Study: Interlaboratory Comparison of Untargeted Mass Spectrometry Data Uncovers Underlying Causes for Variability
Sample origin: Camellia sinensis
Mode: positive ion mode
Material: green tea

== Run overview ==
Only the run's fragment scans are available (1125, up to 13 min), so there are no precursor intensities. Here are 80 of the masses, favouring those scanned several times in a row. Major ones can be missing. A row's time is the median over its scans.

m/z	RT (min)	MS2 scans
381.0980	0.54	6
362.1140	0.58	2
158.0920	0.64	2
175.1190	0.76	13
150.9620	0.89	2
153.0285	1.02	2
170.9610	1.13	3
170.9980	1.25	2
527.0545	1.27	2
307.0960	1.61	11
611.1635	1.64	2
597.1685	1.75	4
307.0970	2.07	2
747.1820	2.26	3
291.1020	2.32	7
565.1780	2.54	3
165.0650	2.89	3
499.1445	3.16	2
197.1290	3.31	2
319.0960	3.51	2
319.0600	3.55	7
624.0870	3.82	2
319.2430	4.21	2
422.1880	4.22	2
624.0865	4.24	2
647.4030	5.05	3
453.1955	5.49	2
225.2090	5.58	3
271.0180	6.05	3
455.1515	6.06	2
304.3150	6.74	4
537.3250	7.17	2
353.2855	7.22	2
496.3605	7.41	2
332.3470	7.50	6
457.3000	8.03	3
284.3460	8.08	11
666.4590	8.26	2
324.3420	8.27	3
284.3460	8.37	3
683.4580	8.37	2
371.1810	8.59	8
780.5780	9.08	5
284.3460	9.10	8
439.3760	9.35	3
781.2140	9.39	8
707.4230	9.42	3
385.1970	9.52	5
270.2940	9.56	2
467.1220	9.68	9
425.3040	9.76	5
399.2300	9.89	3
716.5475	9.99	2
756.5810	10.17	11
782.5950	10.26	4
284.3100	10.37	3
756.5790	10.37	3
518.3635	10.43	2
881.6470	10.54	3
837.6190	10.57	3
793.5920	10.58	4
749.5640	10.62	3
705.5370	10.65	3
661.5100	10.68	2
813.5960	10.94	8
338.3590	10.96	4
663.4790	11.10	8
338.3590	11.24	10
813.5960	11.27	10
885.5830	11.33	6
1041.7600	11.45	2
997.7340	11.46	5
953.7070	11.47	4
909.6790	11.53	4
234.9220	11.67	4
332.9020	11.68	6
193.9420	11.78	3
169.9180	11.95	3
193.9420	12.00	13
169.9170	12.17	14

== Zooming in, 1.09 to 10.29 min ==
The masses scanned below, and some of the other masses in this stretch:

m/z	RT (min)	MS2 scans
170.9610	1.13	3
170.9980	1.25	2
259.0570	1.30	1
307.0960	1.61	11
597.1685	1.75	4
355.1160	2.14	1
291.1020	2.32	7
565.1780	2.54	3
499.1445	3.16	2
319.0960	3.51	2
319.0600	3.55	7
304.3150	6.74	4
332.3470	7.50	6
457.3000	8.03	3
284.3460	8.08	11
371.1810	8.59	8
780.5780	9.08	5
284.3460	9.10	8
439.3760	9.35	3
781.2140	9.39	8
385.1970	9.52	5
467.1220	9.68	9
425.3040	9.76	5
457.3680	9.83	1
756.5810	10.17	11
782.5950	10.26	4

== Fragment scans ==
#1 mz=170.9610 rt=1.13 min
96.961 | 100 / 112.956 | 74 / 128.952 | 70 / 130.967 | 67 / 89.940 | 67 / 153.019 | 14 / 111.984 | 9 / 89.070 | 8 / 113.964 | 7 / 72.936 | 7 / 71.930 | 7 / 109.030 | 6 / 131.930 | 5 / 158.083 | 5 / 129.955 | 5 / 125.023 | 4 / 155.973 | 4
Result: Likely inorganic or metal-containing ion. (p = 0.80)

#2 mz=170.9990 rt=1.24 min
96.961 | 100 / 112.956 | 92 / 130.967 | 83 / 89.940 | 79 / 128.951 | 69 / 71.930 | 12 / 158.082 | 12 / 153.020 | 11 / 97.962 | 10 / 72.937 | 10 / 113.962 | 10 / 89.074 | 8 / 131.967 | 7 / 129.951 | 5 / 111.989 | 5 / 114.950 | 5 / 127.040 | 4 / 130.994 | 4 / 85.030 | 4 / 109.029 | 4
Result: Likely inorganic or metal-containing ion. (p = 0.80)

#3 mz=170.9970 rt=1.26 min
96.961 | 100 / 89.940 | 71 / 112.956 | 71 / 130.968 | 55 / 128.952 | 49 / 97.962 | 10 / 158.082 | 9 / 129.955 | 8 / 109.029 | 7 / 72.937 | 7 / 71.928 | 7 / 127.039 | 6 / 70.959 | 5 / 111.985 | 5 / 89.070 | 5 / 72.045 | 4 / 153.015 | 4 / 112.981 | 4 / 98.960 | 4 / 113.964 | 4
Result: Likely inorganic or metal-containing ion. (p = 0.80)

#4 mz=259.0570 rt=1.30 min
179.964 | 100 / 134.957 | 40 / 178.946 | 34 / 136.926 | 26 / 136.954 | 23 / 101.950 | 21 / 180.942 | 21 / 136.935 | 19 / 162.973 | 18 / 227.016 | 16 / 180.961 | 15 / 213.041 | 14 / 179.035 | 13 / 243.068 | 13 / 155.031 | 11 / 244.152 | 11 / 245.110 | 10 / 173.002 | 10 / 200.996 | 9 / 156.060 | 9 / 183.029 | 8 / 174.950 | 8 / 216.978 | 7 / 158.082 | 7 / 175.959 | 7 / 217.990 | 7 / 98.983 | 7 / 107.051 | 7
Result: Likely inorganic or metal-containing ion. This scan alone may not settle the call. (p = 0.74)

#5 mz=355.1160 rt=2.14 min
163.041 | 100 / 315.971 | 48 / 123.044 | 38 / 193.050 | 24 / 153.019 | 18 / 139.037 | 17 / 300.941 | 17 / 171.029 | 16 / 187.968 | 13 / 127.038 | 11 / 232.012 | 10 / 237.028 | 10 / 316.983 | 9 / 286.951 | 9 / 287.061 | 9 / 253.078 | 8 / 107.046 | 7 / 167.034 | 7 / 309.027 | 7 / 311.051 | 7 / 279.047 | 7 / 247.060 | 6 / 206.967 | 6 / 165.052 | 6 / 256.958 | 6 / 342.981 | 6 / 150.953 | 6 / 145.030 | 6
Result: Ion formula probably C20H19O6+. This scan alone may not settle the call. Some main peaks are unassigned, so the spectrum may be mixed.

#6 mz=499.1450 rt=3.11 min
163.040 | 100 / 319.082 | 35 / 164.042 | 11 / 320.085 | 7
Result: Likely formula C22H26O13 ([M+H]+, ion C22H27O13+). (p = 0.96)

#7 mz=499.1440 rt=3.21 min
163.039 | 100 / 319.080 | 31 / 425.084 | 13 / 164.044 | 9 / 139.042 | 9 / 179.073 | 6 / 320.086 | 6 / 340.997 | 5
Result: Likely formula C22H26O13 ([M+H]+, ion C22H27O13+). (p = 0.92)

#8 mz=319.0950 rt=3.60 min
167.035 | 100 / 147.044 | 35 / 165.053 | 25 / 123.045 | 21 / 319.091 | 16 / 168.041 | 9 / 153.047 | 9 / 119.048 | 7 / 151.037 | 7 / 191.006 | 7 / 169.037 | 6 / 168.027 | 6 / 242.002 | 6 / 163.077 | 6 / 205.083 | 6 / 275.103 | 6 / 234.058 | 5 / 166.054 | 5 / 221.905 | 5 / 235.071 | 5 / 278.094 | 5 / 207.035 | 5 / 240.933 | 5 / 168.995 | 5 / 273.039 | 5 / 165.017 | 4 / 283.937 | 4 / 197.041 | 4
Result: Ion formula probably C20H15O4+. This scan alone may not settle the call. (p = 0.79)

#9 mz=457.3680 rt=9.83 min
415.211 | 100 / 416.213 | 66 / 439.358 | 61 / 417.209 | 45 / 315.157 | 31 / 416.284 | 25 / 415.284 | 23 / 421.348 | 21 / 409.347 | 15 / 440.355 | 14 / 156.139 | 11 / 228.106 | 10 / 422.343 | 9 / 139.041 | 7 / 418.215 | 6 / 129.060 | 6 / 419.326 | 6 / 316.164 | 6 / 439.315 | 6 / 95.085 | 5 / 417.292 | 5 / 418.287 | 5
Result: Mass differences fit H2O to 439.358, 2 H2O to 421.348. Ion formula probably C30H49O3+. This scan alone may not settle the call.

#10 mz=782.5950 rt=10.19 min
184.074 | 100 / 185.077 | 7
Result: Ion formula C43H86NNaO7P+; adduct and structure open. This ion alone may not settle the call. (p = 0.91)

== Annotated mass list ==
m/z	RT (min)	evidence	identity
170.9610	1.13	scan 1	probably an inorganic or metal-containing ion
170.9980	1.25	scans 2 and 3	probably an inorganic or metal-containing ion
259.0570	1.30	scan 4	probably an inorganic or metal-containing ion
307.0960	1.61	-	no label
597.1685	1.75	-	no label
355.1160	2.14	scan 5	tentatively C20H19O6+ (the spectrum may be mixed)
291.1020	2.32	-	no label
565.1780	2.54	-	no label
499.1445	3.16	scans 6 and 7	probably C22H26O13 [M+H]+
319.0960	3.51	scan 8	tentatively C20H15O4+
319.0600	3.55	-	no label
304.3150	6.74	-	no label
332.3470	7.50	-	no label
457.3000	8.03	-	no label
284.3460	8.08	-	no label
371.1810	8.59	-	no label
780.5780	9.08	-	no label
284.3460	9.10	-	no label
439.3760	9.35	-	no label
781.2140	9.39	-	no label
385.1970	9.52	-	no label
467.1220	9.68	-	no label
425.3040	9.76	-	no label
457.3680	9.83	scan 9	tentatively C30H49O3+
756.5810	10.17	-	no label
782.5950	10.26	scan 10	probably C43H86NNaO7P+